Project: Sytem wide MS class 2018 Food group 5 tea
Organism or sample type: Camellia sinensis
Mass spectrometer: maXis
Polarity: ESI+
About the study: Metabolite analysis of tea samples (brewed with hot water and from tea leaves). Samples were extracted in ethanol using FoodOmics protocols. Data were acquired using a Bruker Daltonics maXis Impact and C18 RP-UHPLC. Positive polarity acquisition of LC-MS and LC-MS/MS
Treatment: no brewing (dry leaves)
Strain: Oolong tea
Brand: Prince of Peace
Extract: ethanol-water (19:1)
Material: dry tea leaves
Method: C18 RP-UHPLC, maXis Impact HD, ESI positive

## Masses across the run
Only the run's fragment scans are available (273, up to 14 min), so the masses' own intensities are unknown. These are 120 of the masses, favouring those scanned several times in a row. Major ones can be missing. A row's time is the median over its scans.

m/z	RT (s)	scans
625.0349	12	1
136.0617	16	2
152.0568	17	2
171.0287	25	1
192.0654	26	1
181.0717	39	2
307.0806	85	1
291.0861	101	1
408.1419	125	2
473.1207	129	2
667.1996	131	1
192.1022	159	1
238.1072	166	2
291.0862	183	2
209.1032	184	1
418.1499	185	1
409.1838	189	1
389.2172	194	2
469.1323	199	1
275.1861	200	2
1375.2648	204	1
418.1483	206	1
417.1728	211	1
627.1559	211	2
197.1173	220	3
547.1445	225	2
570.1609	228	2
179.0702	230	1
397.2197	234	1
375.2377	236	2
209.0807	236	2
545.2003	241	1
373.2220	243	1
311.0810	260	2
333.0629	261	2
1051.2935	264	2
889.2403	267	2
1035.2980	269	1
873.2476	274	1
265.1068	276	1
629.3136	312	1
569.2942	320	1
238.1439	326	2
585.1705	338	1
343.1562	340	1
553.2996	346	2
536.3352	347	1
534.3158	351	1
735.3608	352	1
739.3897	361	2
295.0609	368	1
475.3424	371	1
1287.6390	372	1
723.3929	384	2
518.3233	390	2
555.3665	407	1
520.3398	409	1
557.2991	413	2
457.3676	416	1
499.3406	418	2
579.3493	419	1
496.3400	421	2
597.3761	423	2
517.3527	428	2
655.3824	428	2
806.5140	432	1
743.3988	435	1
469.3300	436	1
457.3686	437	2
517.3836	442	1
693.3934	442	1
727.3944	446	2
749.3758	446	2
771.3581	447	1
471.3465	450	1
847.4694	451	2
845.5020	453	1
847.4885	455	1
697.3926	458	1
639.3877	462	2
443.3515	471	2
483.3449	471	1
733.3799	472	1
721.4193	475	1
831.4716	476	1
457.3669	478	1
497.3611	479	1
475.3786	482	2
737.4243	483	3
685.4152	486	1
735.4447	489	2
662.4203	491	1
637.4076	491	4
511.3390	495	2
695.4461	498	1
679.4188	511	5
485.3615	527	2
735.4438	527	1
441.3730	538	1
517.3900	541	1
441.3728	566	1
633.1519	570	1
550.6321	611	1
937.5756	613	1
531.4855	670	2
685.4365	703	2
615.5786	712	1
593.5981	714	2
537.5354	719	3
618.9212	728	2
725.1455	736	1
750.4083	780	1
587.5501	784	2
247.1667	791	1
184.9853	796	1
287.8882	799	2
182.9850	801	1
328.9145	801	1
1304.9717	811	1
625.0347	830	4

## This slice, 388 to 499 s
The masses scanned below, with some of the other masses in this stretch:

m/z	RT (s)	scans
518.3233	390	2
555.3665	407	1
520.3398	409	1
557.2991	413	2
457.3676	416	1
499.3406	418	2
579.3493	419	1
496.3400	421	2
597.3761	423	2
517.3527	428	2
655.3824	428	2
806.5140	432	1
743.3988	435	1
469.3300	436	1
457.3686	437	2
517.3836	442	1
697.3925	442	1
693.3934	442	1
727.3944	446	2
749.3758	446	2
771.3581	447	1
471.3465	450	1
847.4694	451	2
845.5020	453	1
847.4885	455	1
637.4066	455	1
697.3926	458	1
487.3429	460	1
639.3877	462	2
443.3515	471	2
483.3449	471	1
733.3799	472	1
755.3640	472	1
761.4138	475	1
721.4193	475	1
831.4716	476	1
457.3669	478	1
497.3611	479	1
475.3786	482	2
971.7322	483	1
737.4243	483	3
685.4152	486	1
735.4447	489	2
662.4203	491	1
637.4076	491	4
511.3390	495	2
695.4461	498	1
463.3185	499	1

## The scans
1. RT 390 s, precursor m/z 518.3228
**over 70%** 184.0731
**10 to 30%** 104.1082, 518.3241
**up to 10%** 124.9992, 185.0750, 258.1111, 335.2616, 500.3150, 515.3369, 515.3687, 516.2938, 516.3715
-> Lipid: LPC 18:3 (C26H48NO7P, [M+H]+).
Assigned peaks: 124.9992 = C2H6O4P+ | 184.0731 = C5H15NO4P+ | 518.3241 = precursor

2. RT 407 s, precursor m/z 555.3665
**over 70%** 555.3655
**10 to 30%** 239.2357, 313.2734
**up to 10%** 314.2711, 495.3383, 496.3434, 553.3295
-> Best ion formula, uncertain: C32H52NaO6+. Confidence 0.61.
Assigned peaks: 239.2357 = C16H31O+ | 313.2734 = C19H37O3+ | 555.3655 = precursor

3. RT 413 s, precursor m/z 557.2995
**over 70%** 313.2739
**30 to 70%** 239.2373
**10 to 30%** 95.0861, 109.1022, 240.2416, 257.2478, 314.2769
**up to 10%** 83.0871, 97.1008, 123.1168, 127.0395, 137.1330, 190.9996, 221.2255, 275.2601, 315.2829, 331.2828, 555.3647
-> A weak lead: SQMG 16:0, C25H48O11S, [M+H]+. Confidence 0.66.
Assigned peaks: 95.0861 = C7H11+ | 97.1008 = C7H13+ | 123.1168 = C9H15+ | 127.0395 = C6H7O3+ | 137.1330 = C10H17+ | 221.2255 = C16H29+ | 239.2373 = C16H31O+ | 257.2478 = C16H33O2+ | 313.2739 = C19H37O3+ | 331.2828 = C19H39O4+

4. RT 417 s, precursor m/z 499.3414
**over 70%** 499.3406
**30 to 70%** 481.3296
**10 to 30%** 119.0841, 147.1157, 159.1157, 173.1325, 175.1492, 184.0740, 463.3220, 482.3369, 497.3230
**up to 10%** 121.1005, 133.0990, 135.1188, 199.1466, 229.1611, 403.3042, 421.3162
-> Ion formula C31H47O5+; adduct and structure open. Confidence 0.91.
Assigned peaks: 121.1005 = C9H13+ | 147.1157 = C11H15+ | 159.1157 = C12H15+ | 173.1325 = C13H17+ | 463.3220 = C31H43O3+ loss of 2 H2O | 481.3296 = C31H45O4+ loss of H2O | 482.3369 = C31H46O4+• | 499.3406 = precursor

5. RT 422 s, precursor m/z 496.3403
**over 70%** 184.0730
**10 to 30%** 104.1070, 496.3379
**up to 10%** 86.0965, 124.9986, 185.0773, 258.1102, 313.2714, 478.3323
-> Lipid: LPC 16:0 (C24H50NO7P, [M+H]+).
Assigned peaks: 86.0965 = C5H12N+ | 104.1070 = C5H14NO+ | 184.0730 = C5H15NO4P+ | 496.3379 = precursor

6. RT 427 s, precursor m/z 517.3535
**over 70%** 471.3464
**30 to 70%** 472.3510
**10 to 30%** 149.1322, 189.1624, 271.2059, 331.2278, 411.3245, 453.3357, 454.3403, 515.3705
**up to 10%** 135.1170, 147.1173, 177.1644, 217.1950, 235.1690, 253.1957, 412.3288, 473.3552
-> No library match. Formula: undetermined. Precursor loses CH2O2 to 471.3464, CH2O2 + H2O to 453.3357. Small ions: 149.1322 C11H17+, 147.1173 C11H15+, 135.1170 C10H15+.

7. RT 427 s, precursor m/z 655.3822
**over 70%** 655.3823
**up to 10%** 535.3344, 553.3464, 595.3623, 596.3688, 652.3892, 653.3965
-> Best ion formula, uncertain: C36H56NaO9+. This scan alone may not settle the call.

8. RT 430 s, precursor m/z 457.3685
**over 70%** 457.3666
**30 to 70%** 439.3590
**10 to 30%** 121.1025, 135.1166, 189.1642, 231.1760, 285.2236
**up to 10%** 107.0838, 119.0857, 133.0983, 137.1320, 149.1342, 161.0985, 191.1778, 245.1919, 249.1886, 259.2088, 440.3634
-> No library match. Formula: undetermined. Small ions: 137.1320 C10H17+, 135.1166 C10H15+, 119.0857 C9H11+.

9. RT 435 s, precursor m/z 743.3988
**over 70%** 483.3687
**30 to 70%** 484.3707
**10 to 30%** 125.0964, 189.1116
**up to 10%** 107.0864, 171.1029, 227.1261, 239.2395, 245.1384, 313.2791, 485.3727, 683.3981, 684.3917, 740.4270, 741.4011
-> A weak lead: PI 25:1;O2, C34H63O15P, [M+H]+. Confidence 0.67.
Assigned peaks: 125.0964 = C8H13O+ | 189.1116 = C9H17O4+ | 483.3687 = C28H51O6+

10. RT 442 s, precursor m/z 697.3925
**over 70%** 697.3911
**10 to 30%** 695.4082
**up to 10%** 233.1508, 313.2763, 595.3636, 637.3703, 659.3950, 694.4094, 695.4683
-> Best ion formula, uncertain: C38H58NaO10+.

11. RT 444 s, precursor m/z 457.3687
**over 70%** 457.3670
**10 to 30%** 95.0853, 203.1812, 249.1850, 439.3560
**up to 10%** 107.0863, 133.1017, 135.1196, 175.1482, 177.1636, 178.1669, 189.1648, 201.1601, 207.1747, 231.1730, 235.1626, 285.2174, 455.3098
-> Ion formula C30H49O3+; adduct and structure open. Confidence 1.00. Class: Prenol lipids.
Candidates for C30H48O3 [M+H]+, with the chance of each: Katonic acid, CC1(C(=O)O)CCC2(C)CCC3(C)C(=CCC4C5(C)CCC(O)C(C)(C)C5CCC43C)C2C1, p=0.09 | COC(=O)C12CCC(C)C(C)C1C1=CCC3C4(C)CCC(O)C(C)C4CCC3(C)C1(C)CC2, p=0.07 | Betulinic Acid, C=C(C)C1CCC2(C(=O)O)CCC3(C)C(CCC4C5(C)CCC(O)C(C)(C)C5CCC43C)C12, p=0.05 | CC1CCC2(C(=O)O)CCC3(C)C(=CCC4C5(C)CCC(C)(O)C(C)C5CCC43C)C2C1C, p=0.04 | Maprounic acid b805169k075, CC1CCC2(C)CCC3(C)C(=CCC4C5(C)CCC(O)C(C)(C)C5CCC43C)C2C1C(=O)O, p=0.04 | none of these, p=0.71
Assigned peaks: 95.0853 = C7H11+ | 107.0863 = C8H11+ | 133.1017 = C10H13+ | 175.1482 = C13H19+ | 177.1636 = C13H21+ | 207.1747 = C14H23O+ | 231.1730 = C16H23O+ | 249.1850 = C16H25O2+ | 439.3560 = C30H47O2+ loss of H2O | 457.3670 = precursor

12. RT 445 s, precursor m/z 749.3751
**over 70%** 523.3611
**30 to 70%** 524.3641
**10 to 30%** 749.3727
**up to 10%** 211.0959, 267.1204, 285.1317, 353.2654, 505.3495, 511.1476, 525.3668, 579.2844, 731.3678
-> A weak lead: SQDG 25:1;O2, C34H62O14S, [M+Na]+. Another ion of the same compound would help confirm this. Confidence 0.73.
Assigned peaks: 211.0959 = C11H15O4+ | 353.2654 = C19H38NaO4+ | 579.2844 = C27H47O11S+ loss of C7H15NaO3 | 749.3727 = precursor

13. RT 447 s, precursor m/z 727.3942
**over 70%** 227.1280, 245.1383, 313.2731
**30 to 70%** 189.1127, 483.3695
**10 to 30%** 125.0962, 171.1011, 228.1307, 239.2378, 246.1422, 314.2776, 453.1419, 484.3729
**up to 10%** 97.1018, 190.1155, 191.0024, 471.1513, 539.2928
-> Appears at about the same time as scan 12, and together they fit one molecule, C34H62O14S, as [M+Na]+ there and [M+H]+ here. A weak lead: SQDG 25:1;O2, C34H62O14S, [M+H]+. Confidence 0.53.
Assigned peaks: 97.1018 = C7H13+ | 125.0962 = C8H13O+ | 171.1011 = C9H15O3+ | 189.1127 = C9H17O4+ | 227.1280 = C12H19O4+ | 245.1383 = C12H21O5+ | 313.2731 = C19H37O3+ | 453.1419 = C18H29O11S+ | 471.1513 = C18H31O12S+ | 483.3695 = C28H51O6+

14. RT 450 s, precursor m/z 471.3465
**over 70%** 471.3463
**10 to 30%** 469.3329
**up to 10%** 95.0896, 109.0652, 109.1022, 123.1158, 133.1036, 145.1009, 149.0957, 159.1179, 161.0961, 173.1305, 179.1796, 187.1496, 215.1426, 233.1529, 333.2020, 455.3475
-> Ion formula C30H47O4+; adduct and structure open.

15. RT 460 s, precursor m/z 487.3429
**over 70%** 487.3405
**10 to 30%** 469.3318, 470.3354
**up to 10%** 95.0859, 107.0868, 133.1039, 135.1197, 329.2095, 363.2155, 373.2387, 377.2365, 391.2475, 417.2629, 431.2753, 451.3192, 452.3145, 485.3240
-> Ion formula C30H47O5+; adduct and structure open. Confidence 0.91.
Assigned peaks: 95.0859 = C7H11+ | 329.2095 = C21H29O3+ loss of C9H18O2 | 363.2155 = C21H31O5+ loss of C9H16 | 391.2475 = C23H35O5+ loss of C7H12 | 417.2629 = C25H37O5+ loss of C5H10 | 451.3192 = C30H43O3+ loss of 2 H2O | 469.3318 = C30H45O4+ loss of H2O | 487.3405 = precursor

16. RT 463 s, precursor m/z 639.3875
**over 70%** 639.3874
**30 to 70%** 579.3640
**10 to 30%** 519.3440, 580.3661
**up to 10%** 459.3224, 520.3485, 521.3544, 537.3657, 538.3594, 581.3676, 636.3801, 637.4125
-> Ion C36H56NaO8+, likely [M+Na]+ of C36H56O8; structure open. Confidence 0.95.
Candidates for C36H56O8 [M+Na]+, with the chance of each: CC(=O)OC(CC(C)C1=C2CC(OC(C)=O)C3C4(C)CCC(=O)C(C)(C)C4CCC3(C)C2(C)CC1)C(OC(C)=O)C(C)(C)O, p=0.05 | CC(=O)OC1CC2(C)C3CC(OC(C)=O)C4C(C)(C)C(OC(C)=O)CCC45CC35CCC2(C)C1C1(C)CCC(C(C)(C)O)O1, p=0.05 | none of these, p=0.90
Assigned peaks: 459.3224 = C30H44NaO2+ loss of C6H12O6 | 579.3640 = C34H52NaO6+ loss of C2H4O2 | 639.3874 = precursor

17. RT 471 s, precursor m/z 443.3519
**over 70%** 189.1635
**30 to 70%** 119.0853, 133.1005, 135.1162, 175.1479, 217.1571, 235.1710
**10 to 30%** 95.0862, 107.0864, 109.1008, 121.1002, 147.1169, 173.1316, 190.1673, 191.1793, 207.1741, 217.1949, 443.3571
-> Level 3: related to the [M+H]+ ion of 3-Hydroxy-11-ursen-28,13-olide, CC1CCC23CCC4(C)C5(C)CCC6C(C)(C)C(O)CCC6(C)C5C=CC4(OC2=O)C3C1C, with -C (-12.0000 Da). Formula C29H46O3, [M+H]+. The formula is firmer than the structure.
Assigned peaks: 95.0862 = C7H11+ | 107.0864 = C8H11+ | 109.1008 = C8H13+ | 119.0853 = C9H11+ | 121.1002 = C9H13+ | 133.1005 = C10H13+ | 135.1162 = C10H15+ | 147.1169 = C11H15+ | 173.1316 = C13H17+ | 175.1479 = C13H19+ | 189.1635 = C14H21+ | 191.1793 = C14H23+ | 207.1741 = C14H23O+ | 217.1949 = C16H25+

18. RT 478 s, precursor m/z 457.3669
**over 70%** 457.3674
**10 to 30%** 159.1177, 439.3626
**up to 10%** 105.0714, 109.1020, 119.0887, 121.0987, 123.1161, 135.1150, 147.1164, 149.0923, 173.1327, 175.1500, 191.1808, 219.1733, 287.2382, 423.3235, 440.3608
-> Ion formula C30H49O3+; adduct and structure open.

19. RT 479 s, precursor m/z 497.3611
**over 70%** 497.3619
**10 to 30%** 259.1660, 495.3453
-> Ion C30H50NaO4+, likely [M+Na]+ of C30H50O4; structure open. Another ion of the same compound would help confirm this. Confidence 0.81.
Assigned peaks: 259.1660 = C15H24NaO2+ | 497.3619 = precursor

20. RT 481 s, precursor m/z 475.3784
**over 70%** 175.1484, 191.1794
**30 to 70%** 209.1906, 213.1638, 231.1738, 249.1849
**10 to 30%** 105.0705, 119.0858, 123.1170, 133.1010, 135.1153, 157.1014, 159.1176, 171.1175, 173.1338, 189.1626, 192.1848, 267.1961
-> Elutes with scan 19, and together they fit one molecule, C30H50O4, as [M+Na]+ there and [M+H]+ here. So this ion is probably C30H51O4+.
Assigned peaks: 105.0705 = C8H9+ | 119.0858 = C9H11+ | 123.1170 = C9H15+ | 133.1010 = C10H13+ | 157.1014 = C12H13+ | 159.1176 = C12H15+ | 171.1175 = C13H15+ | 175.1484 = C13H19+ | 189.1626 = C14H21+ | 191.1794 = C14H23+ | 209.1906 = C14H25O+ | 213.1638 = C16H21+ | 231.1738 = C16H23O+ | 249.1849 = C16H25O2+ | 267.1961 = C16H27O3+

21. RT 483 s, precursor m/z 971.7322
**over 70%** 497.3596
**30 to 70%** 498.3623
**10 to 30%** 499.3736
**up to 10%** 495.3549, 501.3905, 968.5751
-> Appears at about the same time as scan 19, and the two masses fit one molecule, C30H50O4, as [M+Na]+ there and [2M+Na]+ here. So this ion is probably C60H100NaO8+.
Assigned peaks: 497.3596 = C30H50NaO4+ | 499.3736 = C30H52NaO4+

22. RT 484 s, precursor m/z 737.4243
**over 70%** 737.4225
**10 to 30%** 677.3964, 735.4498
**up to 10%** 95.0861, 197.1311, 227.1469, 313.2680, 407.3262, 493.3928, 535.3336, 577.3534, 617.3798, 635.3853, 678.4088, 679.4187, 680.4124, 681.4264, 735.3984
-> Best ion formula, uncertain: C41H62NaO10+. This scan alone may not settle the call.

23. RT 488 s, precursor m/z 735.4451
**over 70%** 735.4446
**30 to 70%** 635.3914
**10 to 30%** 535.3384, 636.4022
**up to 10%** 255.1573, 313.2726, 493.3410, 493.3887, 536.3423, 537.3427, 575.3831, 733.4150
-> Ion C42H64NaO9+, likely [M+Na]+ of C42H64O9; structure open. Confidence 0.92.
Candidates for C42H64O9 [M+Na]+, with the chance of each: C=CCCC(=O)OCC1(C)C(O)CCC2(C)C1CCC1(C)C2CC=C2C3CC(C)(C)C(OC(C)=O)C(O)C3(COC(=O)CCC=C)C(O)CC21C, p=0.21 | CC=C(C)C(=O)OC1C(OC(=O)C(C)=CC)C2(CO)C(CC1(C)C)C1=CCC3C4(C)CCC(O)C(C)(C)C4CCC3(C)C1(C)C(O)C2OC(C)=O, p=0.10 | none of these, p=0.69
Assigned peaks: 255.1573 = C12H24NaO4+ | 313.2726 = C19H37O3+ | 493.3887 = C30H53O5+ | 535.3384 = C32H48NaO5+ | 636.4022 = C39H56O7+• | 735.4446 = precursor

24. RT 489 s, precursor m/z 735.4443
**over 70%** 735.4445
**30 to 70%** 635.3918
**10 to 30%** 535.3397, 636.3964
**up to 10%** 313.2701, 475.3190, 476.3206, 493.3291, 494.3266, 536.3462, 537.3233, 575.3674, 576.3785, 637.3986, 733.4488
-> Ion C42H64NaO9+, likely [M+Na]+ of C42H64O9; structure open. Confidence 0.94.
Candidates for C42H64O9 [M+Na]+, with the chance of each: C=CCCC(=O)OCC1(C)C(O)CCC2(C)C1CCC1(C)C2CC=C2C3CC(C)(C)C(OC(C)=O)C(O)C3(COC(=O)CCC=C)C(O)CC21C, p=0.21 | CC=C(C)C(=O)OC1C(OC(=O)C(C)=CC)C2(CO)C(CC1(C)C)C1=CCC3C4(C)CCC(O)C(C)(C)C4CCC3(C)C1(C)C(O)C2OC(C)=O, p=0.10 | none of these, p=0.69
Assigned peaks: 536.3462 = C32H49NaO5+• | 575.3674 = C35H52NaO5+ loss of C7H12O4 | 735.4445 = precursor

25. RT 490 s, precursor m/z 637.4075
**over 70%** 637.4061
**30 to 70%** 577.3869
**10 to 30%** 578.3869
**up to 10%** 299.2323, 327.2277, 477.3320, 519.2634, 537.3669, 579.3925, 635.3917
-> Ion C37H58NaO7+, likely [M+Na]+ of C37H58O7; structure open. Confidence 0.91.
Assigned peaks: 327.2277 = C20H32NaO2+ | 477.3320 = C30H46NaO3+ loss of C7H12O4 | 637.4061 = precursor

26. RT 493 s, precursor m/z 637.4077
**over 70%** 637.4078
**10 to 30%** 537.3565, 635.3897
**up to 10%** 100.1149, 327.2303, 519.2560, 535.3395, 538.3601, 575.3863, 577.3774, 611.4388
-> Ion C37H58NaO7+, likely [M+Na]+ of C37H58O7; structure open. Confidence 0.96.
Candidates for C37H58O7 [M+Na]+, with the chance of each: CC=C(C)C(=O)OC1CC(C)(C)CC2C3=CCC4C5(C)CCC(O)C(C)(C)C5CCC4(C)C3(C)C(O)C(O)C12COC(C)=O, p=0.11 | CC=C(C)C(=O)OC1C(O)C2(COC(C)=O)C(O)CC3(C)C(=CCC4C5(C)CCC(O)C(C)(C)C5CCC43C)C2CC1(C)C, p=0.06 | CC=C(C)C(=O)OC1CC(C)(C)CC2C3=CCC4C5(C)CCC(O)C(C)(C)C5CCC4(C)C3(C)C(O)C(OC(C)=O)C12CO, p=0.05 | CC=C(C)C(=O)OC1CC(C)(C)CC2C3=CCC4C5(C)CCC(O)C(C)(C)C5CCC4(C)C3(C)C(OC(C)=O)C(O)C12CO, p=0.05 | none of these, p=0.73

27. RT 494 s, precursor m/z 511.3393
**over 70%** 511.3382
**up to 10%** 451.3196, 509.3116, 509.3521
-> Ion formula C30H48NaO5+; adduct and structure open.

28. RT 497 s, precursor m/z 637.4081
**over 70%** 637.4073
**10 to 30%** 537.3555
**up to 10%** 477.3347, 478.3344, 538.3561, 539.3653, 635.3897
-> Ion C37H58NaO7+, likely [M+Na]+ of C37H58O7; structure open. Confidence 0.98.
Candidates for C37H58O7 [M+Na]+, with the chance of each: CC=C(C)C(=O)OC1CC(C)(C)CC2C3=CCC4C5(C)CCC(O)C(C)(C)C5CCC4(C)C3(C)C(O)C(O)C12COC(C)=O, p=0.11 | CC=C(C)C(=O)OC1C(O)C2(COC(C)=O)C(O)CC3(C)C(=CCC4C5(C)CCC(O)C(C)(C)C5CCC43C)C2CC1(C)C, p=0.06 | CC=C(C)C(=O)OC1CC(C)(C)CC2C3=CCC4C5(C)CCC(O)C(C)(C)C5CCC4(C)C3(C)C(O)C(OC(C)=O)C12CO, p=0.05 | CC=C(C)C(=O)OC1CC(C)(C)CC2C3=CCC4C5(C)CCC(O)C(C)(C)C5CCC4(C)C3(C)C(OC(C)=O)C(O)C12CO, p=0.05 | none of these, p=0.73

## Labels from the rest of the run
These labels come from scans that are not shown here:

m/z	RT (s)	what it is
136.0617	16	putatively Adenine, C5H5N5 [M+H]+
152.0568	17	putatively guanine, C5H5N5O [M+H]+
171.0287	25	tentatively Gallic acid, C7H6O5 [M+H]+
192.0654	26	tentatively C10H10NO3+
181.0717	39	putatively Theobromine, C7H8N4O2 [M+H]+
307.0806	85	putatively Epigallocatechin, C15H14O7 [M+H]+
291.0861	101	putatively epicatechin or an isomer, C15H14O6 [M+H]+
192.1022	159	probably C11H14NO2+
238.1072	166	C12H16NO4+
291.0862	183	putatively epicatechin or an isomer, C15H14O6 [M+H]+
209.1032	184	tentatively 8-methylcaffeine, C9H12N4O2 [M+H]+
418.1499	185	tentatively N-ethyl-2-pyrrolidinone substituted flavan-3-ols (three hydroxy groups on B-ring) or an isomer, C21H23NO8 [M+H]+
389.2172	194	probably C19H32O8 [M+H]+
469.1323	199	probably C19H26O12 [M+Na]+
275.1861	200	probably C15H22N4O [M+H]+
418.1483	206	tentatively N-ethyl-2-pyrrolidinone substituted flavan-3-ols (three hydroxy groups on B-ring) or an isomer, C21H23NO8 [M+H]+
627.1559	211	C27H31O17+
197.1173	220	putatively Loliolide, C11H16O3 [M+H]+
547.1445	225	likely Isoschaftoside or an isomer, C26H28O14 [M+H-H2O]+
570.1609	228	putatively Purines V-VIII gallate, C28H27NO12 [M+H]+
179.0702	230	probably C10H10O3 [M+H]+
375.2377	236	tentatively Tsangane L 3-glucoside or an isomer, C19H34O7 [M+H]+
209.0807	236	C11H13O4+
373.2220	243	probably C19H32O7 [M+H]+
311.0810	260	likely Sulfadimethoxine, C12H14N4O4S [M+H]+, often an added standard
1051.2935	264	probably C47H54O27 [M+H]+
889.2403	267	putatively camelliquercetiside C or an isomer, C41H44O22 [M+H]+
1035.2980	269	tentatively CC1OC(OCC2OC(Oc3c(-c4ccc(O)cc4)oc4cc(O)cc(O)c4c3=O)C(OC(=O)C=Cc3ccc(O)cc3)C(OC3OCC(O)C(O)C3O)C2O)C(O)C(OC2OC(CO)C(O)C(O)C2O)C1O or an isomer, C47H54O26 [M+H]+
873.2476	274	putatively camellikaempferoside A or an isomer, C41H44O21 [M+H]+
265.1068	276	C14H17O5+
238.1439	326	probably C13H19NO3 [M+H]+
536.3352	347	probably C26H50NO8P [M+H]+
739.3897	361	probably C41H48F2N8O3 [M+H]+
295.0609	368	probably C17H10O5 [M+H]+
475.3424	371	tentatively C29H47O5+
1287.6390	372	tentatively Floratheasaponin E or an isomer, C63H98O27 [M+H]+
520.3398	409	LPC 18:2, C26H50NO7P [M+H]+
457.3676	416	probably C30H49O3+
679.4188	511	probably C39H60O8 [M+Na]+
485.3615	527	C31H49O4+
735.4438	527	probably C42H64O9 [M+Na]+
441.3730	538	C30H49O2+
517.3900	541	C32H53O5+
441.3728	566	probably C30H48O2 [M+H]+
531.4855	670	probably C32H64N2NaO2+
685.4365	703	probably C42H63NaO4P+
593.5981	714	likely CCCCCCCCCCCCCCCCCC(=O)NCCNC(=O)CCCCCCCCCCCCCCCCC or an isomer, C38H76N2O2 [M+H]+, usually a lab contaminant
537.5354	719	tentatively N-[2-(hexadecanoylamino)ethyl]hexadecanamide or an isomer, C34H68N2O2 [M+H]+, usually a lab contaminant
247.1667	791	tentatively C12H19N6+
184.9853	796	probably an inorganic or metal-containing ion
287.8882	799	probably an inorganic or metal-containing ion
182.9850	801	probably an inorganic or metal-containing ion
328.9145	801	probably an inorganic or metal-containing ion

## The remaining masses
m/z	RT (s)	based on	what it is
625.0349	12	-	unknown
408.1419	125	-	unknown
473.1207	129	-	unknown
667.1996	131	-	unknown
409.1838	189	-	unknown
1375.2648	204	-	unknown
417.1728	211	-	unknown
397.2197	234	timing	probably [M+Na]+ of the molecule that gives 375.2377 (tentatively Tsangane L 3-glucoside or an isomer)
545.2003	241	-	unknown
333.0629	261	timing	probably [M+Na]+ of the molecule that gives 311.0810 (likely Sulfadimethoxine), often an added standard
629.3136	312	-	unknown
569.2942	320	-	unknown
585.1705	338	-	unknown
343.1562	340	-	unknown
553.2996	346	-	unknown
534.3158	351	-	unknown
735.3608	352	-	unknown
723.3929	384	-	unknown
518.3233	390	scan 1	LPC 18:3, C26H48NO7P [M+H]+
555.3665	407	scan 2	tentatively C32H52NaO6+
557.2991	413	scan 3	tentatively SQMG 16:0, C25H48O11S [M+H]+
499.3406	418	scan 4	C31H47O5+
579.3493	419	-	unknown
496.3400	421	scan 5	LPC 16:0, C24H50NO7P [M+H]+
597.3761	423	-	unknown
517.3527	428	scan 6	unknown
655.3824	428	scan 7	tentatively C36H56NaO9+
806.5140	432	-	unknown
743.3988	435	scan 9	tentatively PI 25:1;O2, C34H63O15P [M+H]+
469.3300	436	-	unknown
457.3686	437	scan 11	C30H49O3+
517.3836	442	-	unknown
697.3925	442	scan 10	tentatively C38H58NaO10+
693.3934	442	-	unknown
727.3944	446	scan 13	tentatively SQDG 25:1;O2, C34H62O14S [M+H]+
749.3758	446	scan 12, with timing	probably [M+Na]+ of the molecule that gives 727.3944 (tentatively SQDG 25:1;O2)
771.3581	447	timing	probably [M+2Na-H]+ of the molecule that gives 727.3944 (tentatively SQDG 25:1;O2)
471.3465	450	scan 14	probably C30H47O4+
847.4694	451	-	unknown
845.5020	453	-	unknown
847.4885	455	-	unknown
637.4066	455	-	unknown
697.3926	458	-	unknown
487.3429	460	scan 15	C30H47O5+
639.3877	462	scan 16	probably C36H56O8 [M+Na]+
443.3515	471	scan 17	probably C29H46O3 [M+H]+
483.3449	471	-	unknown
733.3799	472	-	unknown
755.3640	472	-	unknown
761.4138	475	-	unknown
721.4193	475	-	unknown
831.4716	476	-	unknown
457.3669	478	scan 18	probably C30H49O3+
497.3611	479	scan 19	probably C30H50O4 [M+Na]+
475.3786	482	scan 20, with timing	probably [M+H]+ of the molecule that gives 497.3611 (C30H50O4)
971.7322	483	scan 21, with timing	probably [2M+Na]+ of the molecule that gives 497.3611 (C30H50O4)
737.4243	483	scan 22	tentatively C41H62NaO10+
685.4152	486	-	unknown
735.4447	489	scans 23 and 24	probably C42H64O9 [M+Na]+
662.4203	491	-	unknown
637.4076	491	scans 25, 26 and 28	probably C37H58O7 [M+Na]+
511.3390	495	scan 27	probably C30H48NaO5+
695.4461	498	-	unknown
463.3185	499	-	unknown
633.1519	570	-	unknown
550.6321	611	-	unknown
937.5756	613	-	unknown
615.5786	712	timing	probably [M+Na]+ of the molecule that gives 593.5981 (C38H76N2O2), usually a lab contaminant
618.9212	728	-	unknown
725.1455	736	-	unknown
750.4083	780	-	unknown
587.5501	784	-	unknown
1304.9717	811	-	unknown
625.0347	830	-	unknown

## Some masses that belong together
- At 236 s, 2 masses probably come from one molecule, tentatively Tsangane L 3-glucoside or an isomer (C19H34O7): 375.2377 [M+H]+ and 397.2197 [M+Na]+.
- At 260 s, 2 masses probably come from one molecule, likely Sulfadimethoxine (C12H14N4O4S), often an added standard: 311.0810 [M+H]+ and 333.0629 [M+Na]+.
- At 446 s, 3 masses probably come from one molecule, tentatively SQDG 25:1;O2 (C34H62O14S): 727.3944 [M+H]+, 749.3758 [M+Na]+ and 771.3581 [M+2Na-H]+.
- At 479 s, 3 masses probably come from one molecule, C30H50O4: 497.3611 [M+Na]+, 475.3786 [M+H]+ and 971.7322 [2M+Na]+.
- At 714 s, 2 masses probably come from one molecule, likely CCCCCCCCCCCCCCCCCC(=O)NCCNC(=O)CCCCCCCCCCCCCCCCC or an isomer (C38H76N2O2), usually a lab contaminant: 593.5981 [M+H]+ and 615.5786 [M+Na]+.